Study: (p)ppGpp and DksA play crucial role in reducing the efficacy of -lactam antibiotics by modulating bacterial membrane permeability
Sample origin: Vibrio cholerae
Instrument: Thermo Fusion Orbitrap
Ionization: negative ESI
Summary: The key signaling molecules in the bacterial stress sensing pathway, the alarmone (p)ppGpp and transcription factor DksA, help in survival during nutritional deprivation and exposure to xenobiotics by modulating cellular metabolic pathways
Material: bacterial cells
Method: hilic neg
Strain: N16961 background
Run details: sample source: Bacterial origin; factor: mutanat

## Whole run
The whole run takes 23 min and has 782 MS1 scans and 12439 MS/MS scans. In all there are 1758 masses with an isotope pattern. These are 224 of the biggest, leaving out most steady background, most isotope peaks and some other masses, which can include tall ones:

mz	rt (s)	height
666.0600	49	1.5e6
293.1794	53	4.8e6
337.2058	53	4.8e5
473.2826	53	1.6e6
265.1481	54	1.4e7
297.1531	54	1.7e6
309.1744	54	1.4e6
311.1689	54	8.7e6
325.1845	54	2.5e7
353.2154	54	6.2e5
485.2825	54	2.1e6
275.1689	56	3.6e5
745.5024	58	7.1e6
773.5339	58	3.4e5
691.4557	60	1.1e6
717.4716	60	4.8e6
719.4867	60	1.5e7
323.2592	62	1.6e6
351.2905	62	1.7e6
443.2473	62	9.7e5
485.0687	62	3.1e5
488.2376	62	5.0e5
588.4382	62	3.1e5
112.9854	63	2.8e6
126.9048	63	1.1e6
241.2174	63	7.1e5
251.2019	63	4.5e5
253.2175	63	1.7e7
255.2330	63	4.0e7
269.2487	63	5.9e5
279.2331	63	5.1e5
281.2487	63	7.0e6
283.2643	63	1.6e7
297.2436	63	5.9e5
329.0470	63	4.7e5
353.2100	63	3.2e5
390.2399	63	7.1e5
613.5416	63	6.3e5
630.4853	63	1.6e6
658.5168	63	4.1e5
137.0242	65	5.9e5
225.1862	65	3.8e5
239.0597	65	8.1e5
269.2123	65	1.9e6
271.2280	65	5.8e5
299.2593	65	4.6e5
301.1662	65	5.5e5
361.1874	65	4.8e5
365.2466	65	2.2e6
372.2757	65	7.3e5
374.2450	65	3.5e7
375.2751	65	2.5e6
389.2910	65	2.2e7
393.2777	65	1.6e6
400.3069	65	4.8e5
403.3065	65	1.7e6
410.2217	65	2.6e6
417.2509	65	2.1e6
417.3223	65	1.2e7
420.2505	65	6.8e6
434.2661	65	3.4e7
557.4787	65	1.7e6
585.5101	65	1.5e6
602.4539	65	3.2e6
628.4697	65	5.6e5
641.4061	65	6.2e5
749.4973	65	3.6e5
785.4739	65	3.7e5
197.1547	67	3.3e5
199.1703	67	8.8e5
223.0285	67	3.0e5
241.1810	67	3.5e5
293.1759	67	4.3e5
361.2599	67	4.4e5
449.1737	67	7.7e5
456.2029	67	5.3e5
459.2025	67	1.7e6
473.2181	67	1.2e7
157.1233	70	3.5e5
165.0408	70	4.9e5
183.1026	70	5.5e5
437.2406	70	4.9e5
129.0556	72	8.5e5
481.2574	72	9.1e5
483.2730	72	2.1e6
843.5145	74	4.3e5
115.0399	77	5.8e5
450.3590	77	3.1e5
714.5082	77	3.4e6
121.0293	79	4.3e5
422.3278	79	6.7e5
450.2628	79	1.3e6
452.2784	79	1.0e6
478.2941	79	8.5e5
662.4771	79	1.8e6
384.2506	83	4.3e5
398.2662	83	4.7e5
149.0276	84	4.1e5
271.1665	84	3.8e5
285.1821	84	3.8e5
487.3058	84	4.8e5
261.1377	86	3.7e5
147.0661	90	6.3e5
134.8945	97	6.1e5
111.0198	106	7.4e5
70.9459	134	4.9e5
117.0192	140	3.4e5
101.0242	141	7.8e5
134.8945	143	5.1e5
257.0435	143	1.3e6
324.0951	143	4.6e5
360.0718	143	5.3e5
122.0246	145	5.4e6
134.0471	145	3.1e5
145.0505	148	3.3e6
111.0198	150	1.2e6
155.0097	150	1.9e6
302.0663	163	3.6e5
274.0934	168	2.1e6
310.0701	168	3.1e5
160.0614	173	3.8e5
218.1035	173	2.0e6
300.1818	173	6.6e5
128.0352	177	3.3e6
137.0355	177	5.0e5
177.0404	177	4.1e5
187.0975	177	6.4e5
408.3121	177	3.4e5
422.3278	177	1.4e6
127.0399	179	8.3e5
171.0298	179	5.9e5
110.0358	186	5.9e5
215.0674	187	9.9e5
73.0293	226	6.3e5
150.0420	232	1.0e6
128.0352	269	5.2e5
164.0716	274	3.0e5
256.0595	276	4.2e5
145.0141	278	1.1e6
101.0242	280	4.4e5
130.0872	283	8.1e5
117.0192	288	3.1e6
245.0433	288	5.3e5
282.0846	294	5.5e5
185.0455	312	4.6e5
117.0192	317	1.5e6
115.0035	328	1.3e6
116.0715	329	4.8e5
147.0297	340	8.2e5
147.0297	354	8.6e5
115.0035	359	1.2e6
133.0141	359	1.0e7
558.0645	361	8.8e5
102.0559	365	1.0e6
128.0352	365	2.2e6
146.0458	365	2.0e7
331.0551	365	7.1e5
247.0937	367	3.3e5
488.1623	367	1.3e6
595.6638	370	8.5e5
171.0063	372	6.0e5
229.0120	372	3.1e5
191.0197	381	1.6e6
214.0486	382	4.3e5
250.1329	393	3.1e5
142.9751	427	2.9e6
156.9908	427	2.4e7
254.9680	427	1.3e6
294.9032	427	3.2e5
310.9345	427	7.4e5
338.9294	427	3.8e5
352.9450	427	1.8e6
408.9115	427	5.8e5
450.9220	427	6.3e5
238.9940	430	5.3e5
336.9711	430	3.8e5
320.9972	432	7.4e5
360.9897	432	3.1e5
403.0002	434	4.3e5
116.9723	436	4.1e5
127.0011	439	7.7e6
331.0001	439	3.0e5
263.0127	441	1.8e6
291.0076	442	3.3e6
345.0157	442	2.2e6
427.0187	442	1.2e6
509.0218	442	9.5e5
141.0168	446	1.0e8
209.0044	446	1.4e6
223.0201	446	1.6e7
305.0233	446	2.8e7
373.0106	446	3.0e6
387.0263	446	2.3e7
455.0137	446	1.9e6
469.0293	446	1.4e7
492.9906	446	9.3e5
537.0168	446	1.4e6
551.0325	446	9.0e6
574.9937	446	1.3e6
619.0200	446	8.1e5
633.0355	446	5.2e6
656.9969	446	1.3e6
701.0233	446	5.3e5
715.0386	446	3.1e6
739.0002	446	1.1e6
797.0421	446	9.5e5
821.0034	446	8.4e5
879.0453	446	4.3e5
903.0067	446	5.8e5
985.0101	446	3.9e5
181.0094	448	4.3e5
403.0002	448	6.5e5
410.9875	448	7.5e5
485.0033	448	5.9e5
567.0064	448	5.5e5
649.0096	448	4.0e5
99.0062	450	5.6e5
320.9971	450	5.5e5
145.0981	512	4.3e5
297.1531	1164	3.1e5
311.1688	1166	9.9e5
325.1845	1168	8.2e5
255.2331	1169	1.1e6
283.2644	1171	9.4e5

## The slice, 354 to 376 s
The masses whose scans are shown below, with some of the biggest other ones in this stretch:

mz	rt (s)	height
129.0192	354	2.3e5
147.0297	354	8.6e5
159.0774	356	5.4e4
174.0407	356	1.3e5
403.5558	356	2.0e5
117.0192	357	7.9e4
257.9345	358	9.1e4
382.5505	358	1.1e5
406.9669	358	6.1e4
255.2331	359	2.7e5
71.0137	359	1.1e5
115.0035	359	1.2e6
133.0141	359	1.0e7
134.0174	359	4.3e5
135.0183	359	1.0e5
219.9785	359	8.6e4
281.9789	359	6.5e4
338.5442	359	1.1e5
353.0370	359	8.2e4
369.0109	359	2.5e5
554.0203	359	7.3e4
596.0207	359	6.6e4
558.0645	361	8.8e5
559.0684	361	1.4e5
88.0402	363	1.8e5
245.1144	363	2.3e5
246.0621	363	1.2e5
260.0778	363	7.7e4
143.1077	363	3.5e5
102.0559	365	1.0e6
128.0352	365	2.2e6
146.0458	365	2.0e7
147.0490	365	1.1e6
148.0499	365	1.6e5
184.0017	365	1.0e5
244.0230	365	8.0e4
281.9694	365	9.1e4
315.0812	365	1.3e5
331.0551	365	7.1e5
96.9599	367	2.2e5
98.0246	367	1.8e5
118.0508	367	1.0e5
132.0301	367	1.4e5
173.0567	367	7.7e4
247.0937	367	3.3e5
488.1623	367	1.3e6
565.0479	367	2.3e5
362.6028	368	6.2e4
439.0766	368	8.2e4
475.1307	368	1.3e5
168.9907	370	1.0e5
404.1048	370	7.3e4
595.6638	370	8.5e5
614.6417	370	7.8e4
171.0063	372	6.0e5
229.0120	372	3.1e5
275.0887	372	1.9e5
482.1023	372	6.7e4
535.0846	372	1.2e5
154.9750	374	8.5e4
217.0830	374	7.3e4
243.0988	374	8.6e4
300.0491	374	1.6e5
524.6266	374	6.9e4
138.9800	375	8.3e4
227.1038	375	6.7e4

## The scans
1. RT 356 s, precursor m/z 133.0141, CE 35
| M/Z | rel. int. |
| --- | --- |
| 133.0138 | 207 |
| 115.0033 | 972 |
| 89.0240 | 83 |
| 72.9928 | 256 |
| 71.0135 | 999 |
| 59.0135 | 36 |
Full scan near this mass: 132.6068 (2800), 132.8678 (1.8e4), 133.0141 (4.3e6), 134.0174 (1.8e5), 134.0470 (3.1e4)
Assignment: Ion formula C4H5O5-; adduct and structure open. Likely class: Hydroxy acids and derivatives.
Annotated peaks: m/z 71.0135 C3H3O2-; m/z 72.9928 C2HO3-; m/z 89.0240 C3H5O3-; m/z 115.0033 C4H3O4-; m/z 133.0138 C4H5O5- precursor

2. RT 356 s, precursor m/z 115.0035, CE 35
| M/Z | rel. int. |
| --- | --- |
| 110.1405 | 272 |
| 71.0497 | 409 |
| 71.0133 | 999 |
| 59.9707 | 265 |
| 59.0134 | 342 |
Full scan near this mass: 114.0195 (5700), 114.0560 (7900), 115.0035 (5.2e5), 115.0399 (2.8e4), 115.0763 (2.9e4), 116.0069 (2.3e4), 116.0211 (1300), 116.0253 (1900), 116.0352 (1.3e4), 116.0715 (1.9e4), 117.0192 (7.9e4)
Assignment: Appears at about the same time as scan 1, which has this ion among its fragments, so it may be a piece broken off in the ion source. Going by this scan only: Ion formula C4H3O4-; adduct and structure open.
Annotated peaks: m/z 59.0134 C2H3O2-; m/z 71.0133 C3H3O2-
Structure candidates for C4H4O4 [M-H]-, most likely first: Fumaric acid, O=C(O)C=CC(=O)O: 0.20; other: 0.80

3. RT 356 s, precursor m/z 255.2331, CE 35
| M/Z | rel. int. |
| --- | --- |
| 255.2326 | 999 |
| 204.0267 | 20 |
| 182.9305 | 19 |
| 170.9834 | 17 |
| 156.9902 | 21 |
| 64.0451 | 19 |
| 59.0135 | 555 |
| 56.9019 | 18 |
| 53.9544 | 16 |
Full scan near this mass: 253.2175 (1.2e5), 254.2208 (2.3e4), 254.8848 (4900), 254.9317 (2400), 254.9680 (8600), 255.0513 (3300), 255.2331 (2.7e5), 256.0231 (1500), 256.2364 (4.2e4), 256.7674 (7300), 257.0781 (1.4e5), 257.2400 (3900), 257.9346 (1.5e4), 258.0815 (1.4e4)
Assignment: Ion formula C16H31O2-; adduct and structure open.
Annotated peaks: m/z 59.0135 C2H3O2-; m/z 255.2326 C16H31O2- precursor
Structure candidates for C16H32O2 [M-H]-, most likely first: tetradecan-2-yl acetate, CCCCCCCCCCCCC(C)OC(C)=O: 0.07; Tetradecyl acetate, CCCCCCCCCCCCCCOC(C)=O: 0.05; tetradecan-7-yl acetate, CCCCCCCC(CCCCCC)OC(C)=O: 0.04; tetradecan-6-yl acetate, CCCCCCCCC(CCCCC)OC(C)=O: 0.03; other: 0.81

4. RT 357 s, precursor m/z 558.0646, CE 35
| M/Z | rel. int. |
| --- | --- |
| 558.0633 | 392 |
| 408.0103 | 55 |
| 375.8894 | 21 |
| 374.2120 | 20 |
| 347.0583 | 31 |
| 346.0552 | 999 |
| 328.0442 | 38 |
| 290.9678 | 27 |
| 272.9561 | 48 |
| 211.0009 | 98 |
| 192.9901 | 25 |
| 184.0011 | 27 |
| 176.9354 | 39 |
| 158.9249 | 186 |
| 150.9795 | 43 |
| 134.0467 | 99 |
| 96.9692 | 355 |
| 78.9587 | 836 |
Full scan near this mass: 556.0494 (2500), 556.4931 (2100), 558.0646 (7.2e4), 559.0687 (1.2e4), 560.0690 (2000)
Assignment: [M-H]-, C15H23N5O14P2, Nc1ncnc2c1ncn2C1OC(COP(=O)(O)OP(=O)(O)OCC2OC(O)C(O)C2O)C(O)C1O, Adenosine 5'-diphosphoribose [level 2] Alternative with the same formula: Nc1ncnc2c1ncn2C1OC(COP(=O)(O)OP(=O)(O)OCC(O)C(O)C(O)C=O)C(O)C1O.
Annotated peaks: m/z 78.9587 O3P-; m/z 96.9692 H2O4P-; m/z 134.0467 C5H4N5-; m/z 150.9795 C3H4O5P-; m/z 192.9901 C5H6O6P-; m/z 211.0009 C5H8O7P-; m/z 272.9561 C5H7O9P2-; m/z 328.0442 C10H11N5O6P-; m/z 346.0552 C10H13N5O7P-; m/z 558.0633 C15H22N5O14P2- precursor

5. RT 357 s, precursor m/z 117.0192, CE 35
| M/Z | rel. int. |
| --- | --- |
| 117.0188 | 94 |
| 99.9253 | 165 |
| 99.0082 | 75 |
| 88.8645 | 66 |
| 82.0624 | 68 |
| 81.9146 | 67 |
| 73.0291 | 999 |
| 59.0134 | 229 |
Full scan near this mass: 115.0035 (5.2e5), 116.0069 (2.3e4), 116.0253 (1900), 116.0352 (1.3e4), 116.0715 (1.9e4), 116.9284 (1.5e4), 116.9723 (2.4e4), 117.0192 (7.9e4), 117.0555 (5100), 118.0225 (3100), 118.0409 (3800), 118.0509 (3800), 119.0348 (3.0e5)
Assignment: Ion formula C4H5O4-; adduct and structure open.
Annotated peaks: m/z 59.0134 C2H3O2-; m/z 73.0291 C3H5O2-; m/z 99.0082 C4H3O3-; m/z 117.0188 C4H5O4- precursor

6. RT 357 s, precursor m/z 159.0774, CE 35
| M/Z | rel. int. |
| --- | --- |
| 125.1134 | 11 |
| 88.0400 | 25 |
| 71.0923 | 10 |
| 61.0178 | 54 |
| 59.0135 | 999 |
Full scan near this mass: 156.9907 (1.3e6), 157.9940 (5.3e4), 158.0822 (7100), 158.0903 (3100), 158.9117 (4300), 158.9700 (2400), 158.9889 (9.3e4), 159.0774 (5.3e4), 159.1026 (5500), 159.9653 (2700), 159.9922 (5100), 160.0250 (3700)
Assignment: Ion formula C6H11N2O3-; adduct and structure open.
Annotated peaks: m/z 59.0135 C2H3O2-

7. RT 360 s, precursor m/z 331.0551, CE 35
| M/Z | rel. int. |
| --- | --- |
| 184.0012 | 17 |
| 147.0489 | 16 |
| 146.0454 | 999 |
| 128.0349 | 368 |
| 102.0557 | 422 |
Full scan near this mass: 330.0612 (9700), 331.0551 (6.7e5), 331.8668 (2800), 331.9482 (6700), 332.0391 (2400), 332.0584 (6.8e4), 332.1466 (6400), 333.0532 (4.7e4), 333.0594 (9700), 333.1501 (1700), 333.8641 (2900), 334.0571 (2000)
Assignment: Best ion formula, uncertain: C8H16N2O10P-. This ion alone may not settle the call.
Annotated peaks: m/z 102.0557 C4H8NO2-; m/z 128.0349 C5H6NO3-; m/z 146.0454 C5H8NO4-

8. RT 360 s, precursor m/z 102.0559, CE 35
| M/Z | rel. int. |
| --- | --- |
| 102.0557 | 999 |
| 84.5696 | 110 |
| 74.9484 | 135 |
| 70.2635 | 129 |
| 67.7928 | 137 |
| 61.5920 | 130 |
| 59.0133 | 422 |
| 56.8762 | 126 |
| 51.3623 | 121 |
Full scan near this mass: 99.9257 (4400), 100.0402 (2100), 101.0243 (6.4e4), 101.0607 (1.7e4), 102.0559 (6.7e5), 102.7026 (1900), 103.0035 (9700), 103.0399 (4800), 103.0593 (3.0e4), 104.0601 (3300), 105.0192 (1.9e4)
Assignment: Elutes with scan 7, whose fragments include this mass, so it may be a piece formed before the scan. Without that clue: Ion formula C4H8NO2-; adduct and structure open. A better scan would help confirm this.

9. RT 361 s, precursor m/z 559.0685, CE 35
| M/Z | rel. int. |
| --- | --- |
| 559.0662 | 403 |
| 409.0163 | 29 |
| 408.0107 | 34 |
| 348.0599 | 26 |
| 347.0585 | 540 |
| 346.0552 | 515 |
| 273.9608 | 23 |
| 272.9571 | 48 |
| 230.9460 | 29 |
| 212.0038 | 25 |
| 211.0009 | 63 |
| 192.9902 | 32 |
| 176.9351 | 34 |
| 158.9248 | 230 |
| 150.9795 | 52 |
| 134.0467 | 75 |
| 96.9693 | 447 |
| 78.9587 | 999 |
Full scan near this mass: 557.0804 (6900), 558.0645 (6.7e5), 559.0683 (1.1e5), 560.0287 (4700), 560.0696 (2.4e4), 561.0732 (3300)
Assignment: Tentatively Adenosine 5'-diphosphoribose, Nc1ncnc2c1ncn2C1OC(COP(=O)(O)OP(=O)(O)OCC2OC(O)C(O)C2O)C(O)C1O or a related isomer (C15H23N5O14P2, [M-H]-). Likely class: Purine nucleotides. The selected precursor is its M+1 isotope peak.

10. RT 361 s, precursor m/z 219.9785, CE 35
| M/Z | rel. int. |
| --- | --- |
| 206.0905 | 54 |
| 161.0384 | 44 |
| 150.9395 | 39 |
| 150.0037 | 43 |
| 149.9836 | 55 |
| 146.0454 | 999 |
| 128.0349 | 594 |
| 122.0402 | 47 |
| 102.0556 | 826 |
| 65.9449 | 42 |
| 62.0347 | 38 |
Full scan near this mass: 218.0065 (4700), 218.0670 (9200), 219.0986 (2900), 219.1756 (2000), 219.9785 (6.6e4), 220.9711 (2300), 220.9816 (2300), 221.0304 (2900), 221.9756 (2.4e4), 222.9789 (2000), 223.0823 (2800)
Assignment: Best ion formula, uncertain: C3H8ClNO6P-. This ion alone may not settle the call. Much of the strong signal is not assigned to this ion.

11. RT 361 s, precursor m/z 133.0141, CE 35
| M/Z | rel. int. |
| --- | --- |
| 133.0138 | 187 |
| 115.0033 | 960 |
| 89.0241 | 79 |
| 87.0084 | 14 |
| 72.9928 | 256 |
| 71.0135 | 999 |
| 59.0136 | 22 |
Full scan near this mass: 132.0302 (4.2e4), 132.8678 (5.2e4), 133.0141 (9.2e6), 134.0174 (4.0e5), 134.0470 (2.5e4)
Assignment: Ion formula C4H5O5-; adduct and structure open. Likely class: Hydroxy acids and derivatives.
Annotated peaks: m/z 71.0135 C3H3O2-; m/z 72.9928 C2HO3-; m/z 89.0241 C3H5O3-; m/z 115.0033 C4H3O4-; m/z 133.0138 C4H5O5- precursor

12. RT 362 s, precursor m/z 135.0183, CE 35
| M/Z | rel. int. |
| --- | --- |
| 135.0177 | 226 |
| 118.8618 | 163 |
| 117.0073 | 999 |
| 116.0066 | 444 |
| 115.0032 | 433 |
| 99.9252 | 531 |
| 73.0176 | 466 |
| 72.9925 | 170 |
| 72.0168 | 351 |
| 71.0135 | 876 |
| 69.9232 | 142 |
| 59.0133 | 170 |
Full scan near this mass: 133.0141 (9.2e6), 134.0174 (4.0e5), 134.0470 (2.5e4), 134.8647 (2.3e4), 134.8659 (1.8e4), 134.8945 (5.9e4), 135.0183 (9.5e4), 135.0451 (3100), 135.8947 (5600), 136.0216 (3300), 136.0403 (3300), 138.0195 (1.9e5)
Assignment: Mass differences fit H2O to 117.0073. Formula: undetermined. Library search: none. The spectrum may be mixed.

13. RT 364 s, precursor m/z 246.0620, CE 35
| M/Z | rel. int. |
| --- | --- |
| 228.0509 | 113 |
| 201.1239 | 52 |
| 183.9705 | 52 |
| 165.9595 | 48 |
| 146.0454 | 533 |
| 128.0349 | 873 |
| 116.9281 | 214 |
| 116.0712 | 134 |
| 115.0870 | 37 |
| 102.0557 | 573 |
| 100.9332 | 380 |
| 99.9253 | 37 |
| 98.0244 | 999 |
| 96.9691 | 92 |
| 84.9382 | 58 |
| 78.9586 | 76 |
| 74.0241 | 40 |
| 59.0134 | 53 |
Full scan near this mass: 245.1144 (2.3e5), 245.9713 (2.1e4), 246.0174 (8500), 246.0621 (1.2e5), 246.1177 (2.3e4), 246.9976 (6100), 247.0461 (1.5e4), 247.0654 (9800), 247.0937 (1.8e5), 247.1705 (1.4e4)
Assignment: Tentatively N(2)-Succinylglutamate, O=C(O)CCC(=O)NC(CCC(=O)O)C(=O)O (C9H13NO7, [M-H]-). Likely class: Carboxylic acids and derivatives.
Annotated peaks: m/z 59.0134 C2H3O2-; m/z 74.0241 C2H4NO2-; m/z 98.0244 C4H4NO2-; m/z 102.0557 C4H8NO2-; m/z 116.0712 C5H10NO2-; m/z 128.0349 C5H6NO3-; m/z 146.0454 C5H8NO4-; m/z 228.0509 C9H10NO6-
Structure candidates for C9H13NO7 [M-H]-, most likely first: N(2)-Succinylglutamate, O=C(O)CCC(=O)NC(CCC(=O)O)C(=O)O: 0.68; other: 0.32

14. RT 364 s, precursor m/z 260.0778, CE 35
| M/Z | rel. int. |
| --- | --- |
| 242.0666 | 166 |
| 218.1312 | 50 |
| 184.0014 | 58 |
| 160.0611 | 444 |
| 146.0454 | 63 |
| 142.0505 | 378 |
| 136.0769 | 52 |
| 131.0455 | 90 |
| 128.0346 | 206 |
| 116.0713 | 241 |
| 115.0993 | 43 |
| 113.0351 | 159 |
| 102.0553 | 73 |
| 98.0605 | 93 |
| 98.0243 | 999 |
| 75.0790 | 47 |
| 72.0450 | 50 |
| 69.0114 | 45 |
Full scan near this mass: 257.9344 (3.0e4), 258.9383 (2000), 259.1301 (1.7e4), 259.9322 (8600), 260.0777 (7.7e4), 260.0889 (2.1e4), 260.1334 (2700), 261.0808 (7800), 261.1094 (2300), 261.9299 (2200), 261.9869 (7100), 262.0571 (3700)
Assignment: Tentatively 2-(3-carboxypropanoylamino)hexanedioic acid, O=C(O)CCCC(NC(=O)CCC(=O)O)C(=O)O (C10H15NO7, [M-H]-). Likely class: Carboxylic acids and derivatives.
Annotated peaks: m/z 72.0450 C3H6NO-; m/z 98.0243 C4H4NO2-; m/z 98.0605 C5H8NO-; m/z 102.0553 C4H8NO2-; m/z 116.0713 C5H10NO2-; m/z 128.0346 C5H6NO3-; m/z 136.0769 C8H10NO-; m/z 142.0505 C6H8NO3-; m/z 146.0454 C5H8NO4-; m/z 160.0611 C6H10NO4-; m/z 242.0666 C10H12NO6-
Structure candidates for C10H15NO7 [M-H]-, most likely first: 2-(3-carboxypropanoylamino)hexanedioic acid, O=C(O)CCCC(NC(=O)CCC(=O)O)C(=O)O: 0.63; other: 0.37

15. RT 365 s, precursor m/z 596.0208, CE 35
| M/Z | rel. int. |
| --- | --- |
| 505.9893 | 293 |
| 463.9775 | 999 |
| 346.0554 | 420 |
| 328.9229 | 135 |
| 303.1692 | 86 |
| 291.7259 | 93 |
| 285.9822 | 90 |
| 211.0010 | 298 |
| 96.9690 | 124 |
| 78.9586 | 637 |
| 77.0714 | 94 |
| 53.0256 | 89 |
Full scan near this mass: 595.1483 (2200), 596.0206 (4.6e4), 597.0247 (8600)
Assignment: Best ion formula, uncertain: C13H21N5O16P3-.
Annotated peaks: m/z 77.0714 C2H9N2O-; m/z 78.9586 O3P-; m/z 96.9690 H2O4P-; m/z 211.0010 C5H8O7P-; m/z 346.0554 C10H13N5O7P-; m/z 463.9775 C8H13N5O12P3-; m/z 505.9893 C12H17N2O14P3-•

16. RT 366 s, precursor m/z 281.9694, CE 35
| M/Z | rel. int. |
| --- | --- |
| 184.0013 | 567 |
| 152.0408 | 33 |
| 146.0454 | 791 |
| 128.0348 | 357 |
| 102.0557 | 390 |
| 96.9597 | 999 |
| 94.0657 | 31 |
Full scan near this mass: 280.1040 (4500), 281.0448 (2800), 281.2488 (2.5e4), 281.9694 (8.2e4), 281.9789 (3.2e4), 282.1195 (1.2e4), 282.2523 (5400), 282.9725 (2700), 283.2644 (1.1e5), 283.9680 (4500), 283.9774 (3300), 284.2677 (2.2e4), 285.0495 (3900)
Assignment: Formula: undetermined. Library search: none.

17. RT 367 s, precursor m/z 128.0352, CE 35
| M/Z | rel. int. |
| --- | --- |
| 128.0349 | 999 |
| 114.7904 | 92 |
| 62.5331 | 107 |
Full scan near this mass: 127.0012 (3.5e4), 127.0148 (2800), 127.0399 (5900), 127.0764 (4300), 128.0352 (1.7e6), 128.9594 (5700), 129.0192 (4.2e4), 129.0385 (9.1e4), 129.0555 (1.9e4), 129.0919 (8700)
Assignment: Ion formula C5H6NO3-; adduct and structure open. This ion alone may not settle the call.

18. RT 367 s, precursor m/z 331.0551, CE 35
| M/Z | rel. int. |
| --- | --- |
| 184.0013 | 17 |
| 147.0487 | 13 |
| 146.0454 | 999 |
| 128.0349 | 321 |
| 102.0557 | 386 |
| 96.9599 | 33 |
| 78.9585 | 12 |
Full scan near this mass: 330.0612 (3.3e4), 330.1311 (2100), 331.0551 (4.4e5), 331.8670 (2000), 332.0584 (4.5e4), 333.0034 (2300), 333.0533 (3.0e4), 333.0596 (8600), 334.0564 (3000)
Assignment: Best ion formula, uncertain: C8H16N2O10P-. This ion alone may not settle the call.
Annotated peaks: m/z 102.0557 C4H8NO2-; m/z 128.0349 C5H6NO3-; m/z 146.0454 C5H8NO4-

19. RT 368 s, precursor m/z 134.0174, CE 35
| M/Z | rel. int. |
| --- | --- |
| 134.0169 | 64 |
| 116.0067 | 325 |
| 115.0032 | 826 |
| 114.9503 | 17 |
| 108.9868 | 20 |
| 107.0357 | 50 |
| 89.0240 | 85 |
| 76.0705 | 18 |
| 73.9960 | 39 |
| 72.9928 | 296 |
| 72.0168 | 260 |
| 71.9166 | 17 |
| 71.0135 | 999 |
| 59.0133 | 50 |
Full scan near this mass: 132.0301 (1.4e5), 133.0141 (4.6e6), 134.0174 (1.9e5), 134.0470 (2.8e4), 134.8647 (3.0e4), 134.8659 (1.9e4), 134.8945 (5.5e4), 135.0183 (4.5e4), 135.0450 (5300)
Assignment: [M-H]- of C4H6O5, probably Malic acid, O=C(O)CC(O)C(=O)O. The selected precursor is its M+1 isotope peak.

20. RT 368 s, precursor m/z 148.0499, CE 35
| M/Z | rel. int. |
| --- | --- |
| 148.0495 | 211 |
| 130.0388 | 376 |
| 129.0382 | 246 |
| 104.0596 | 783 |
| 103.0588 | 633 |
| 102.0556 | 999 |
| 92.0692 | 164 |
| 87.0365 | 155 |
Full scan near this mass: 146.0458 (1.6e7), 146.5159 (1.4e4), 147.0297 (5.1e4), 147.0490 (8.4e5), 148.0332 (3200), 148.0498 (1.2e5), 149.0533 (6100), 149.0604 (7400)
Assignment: Mass differences fit H2O to 130.0388, CO2 to 104.0596. Formula: undetermined. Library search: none.

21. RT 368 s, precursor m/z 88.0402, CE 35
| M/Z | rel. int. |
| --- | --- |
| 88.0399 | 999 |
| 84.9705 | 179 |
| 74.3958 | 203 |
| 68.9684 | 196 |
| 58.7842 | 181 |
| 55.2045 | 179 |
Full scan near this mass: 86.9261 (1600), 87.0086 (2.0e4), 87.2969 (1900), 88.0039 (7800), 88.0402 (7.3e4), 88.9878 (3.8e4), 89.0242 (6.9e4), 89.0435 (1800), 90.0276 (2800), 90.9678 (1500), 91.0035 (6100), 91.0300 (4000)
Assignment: Ion formula C3H6NO2-; adduct and structure open. Possibly formed in the source.

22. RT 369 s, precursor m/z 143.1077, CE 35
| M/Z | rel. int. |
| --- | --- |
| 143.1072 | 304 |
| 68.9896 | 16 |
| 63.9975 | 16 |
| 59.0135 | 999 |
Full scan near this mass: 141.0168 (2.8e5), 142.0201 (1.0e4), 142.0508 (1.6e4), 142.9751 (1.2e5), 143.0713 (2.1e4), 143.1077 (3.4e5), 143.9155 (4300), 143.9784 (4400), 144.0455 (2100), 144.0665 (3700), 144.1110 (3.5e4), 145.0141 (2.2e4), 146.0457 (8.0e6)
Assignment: Likely formula C8H16O2 ([M-H]-, ion C8H15O2-).
Annotated peaks: m/z 59.0135 C2H3O2-; m/z 143.1072 C8H15O2- precursor
Structure candidates for C8H16O2 [M-H]-, most likely first: Hexyl acetate, CCCCCCOC(C)=O: 0.25; other: 0.75

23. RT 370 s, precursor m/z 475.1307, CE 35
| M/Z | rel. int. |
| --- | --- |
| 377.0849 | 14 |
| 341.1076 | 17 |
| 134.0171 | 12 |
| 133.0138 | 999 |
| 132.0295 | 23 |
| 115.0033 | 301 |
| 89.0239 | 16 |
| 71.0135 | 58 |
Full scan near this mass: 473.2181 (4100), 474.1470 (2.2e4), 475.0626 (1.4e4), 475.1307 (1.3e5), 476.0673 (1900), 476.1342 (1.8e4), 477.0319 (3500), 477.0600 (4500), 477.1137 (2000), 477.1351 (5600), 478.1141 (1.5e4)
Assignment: Best ion formula, uncertain: C16H27O16-.
Annotated peaks: m/z 71.0135 C3H3O2-; m/z 115.0033 C4H3O4-; m/z 133.0138 C4H5O5-

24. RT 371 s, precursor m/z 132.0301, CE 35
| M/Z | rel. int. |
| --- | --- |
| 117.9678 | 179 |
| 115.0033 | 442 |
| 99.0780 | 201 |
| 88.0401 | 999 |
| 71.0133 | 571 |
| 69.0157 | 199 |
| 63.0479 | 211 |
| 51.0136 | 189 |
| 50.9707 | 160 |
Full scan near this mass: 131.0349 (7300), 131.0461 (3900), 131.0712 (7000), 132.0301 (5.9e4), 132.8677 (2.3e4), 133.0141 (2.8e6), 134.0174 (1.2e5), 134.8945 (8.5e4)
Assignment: Mass differences fit NH3 to 115.0033, CO2 to 88.0401. Formula: undetermined. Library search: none.

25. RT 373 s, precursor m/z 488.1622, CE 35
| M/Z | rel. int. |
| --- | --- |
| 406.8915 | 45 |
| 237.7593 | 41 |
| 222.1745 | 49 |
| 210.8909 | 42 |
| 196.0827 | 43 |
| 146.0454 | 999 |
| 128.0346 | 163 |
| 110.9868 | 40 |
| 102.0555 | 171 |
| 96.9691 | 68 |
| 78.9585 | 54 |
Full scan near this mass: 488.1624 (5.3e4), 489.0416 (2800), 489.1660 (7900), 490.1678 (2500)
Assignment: Formula: undetermined. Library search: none.

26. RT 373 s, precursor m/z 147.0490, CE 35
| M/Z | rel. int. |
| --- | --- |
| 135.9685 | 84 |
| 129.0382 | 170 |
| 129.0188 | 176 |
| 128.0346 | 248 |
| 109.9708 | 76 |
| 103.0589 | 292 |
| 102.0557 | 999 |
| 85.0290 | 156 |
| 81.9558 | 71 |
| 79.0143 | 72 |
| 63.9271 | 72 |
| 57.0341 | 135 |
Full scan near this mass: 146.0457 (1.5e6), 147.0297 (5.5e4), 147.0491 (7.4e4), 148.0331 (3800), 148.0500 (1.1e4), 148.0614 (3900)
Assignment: Likely formula C5H9NO4 ([M-H]-, ion C5H8NO4-). The selected precursor is its M+1 isotope peak.

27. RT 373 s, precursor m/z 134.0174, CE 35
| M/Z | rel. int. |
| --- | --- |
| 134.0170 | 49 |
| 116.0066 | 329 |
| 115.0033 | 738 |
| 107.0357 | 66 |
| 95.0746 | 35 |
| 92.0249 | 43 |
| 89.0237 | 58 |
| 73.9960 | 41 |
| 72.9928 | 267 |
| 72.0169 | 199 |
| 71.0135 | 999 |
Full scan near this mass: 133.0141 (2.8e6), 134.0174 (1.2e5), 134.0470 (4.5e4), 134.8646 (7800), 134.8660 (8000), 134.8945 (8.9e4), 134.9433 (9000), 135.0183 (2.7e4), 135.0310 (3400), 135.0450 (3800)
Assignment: [M-H]- of C4H6O5, probably Malic acid, O=C(O)CC(O)C(=O)O. The selected precursor is its M+1 isotope peak.

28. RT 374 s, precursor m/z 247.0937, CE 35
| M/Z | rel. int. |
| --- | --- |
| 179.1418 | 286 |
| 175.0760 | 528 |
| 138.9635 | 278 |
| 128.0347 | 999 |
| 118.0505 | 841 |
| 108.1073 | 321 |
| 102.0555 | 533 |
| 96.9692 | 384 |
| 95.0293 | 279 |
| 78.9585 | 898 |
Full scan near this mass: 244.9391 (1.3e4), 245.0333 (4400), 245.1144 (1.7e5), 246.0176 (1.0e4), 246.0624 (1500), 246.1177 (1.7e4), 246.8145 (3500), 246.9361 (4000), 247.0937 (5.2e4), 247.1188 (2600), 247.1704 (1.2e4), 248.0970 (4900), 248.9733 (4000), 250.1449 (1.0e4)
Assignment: Ion formula C9H15N2O6-; adduct and structure open. A better scan would help confirm this.

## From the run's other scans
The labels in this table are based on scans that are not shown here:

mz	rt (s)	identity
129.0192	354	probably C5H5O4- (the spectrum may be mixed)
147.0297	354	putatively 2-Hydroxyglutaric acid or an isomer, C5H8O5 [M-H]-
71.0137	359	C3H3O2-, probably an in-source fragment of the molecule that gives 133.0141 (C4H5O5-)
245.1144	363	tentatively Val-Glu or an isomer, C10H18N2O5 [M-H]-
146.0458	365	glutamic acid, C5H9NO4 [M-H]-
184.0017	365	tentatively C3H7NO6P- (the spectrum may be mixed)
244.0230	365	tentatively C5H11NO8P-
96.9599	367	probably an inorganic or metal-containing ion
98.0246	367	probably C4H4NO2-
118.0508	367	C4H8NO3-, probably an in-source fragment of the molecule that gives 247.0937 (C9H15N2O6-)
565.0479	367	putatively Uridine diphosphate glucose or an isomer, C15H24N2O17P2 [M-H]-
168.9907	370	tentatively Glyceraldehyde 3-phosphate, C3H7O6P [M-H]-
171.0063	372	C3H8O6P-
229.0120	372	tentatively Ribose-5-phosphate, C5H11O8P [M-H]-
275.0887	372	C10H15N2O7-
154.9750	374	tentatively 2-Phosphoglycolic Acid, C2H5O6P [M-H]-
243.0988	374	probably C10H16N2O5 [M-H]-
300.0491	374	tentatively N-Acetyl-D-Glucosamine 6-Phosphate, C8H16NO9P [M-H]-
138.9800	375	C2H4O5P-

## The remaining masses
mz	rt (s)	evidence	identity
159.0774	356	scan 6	C6H11N2O3-
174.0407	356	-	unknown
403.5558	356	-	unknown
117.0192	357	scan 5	C4H5O4-
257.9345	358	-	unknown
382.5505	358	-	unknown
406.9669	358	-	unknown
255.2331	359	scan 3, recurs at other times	C16H31O2- (perhaps background, or a peak's tail)
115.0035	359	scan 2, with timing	C4H3O4-, probably an in-source fragment of the molecule that gives 133.0141 (C4H5O5-)
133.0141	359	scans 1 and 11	C4H5O5-
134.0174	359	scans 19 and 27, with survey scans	probably an isotope peak of 133.0141
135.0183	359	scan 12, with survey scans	probably an isotope peak of 133.0141
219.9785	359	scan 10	tentatively C3H8ClNO6P- (the spectrum may be mixed)
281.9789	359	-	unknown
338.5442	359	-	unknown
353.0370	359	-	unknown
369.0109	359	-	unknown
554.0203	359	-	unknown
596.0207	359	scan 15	tentatively C13H21N5O16P3-
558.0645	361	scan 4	putatively Adenosine 5'-diphosphoribose or an isomer, C15H23N5O14P2 [M-H]-
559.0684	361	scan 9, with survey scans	probably an isotope peak of 558.0645
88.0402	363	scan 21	probably C3H6NO2-
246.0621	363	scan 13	tentatively N(2)-Succinylglutamate, C9H13NO7 [M-H]-
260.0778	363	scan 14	tentatively 2-(3-carboxypropanoylamino)hexanedioic acid, C10H15NO7 [M-H]-
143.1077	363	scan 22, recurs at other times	probably C8H16O2 [M-H]- (perhaps background, or a peak's tail)
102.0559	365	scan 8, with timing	C4H8NO2-, probably an in-source fragment of the molecule that gives 331.0551 (tentatively C8H16N2O10P-)
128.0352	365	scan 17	probably C5H6NO3-
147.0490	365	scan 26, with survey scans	probably an isotope peak of 146.0458
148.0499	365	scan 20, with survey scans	probably an isotope peak of 146.0458
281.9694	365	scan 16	unknown
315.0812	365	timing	probably [2M+Na-2H]- of the molecule that gives 146.0458 (glutamic acid)
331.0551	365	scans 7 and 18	tentatively C8H16N2O10P-
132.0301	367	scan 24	unknown
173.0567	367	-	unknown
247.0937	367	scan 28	probably C9H15N2O6-
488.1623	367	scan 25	unknown
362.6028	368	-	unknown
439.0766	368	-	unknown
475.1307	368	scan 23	tentatively C16H27O16-
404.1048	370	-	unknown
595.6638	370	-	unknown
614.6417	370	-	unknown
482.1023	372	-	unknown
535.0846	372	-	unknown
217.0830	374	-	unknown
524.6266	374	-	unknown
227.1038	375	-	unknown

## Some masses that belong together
- At 365 s, 2 masses probably come from one molecule, glutamic acid (C5H9NO4): 146.0458 [M-H]- and 315.0812 [2M+Na-2H]-.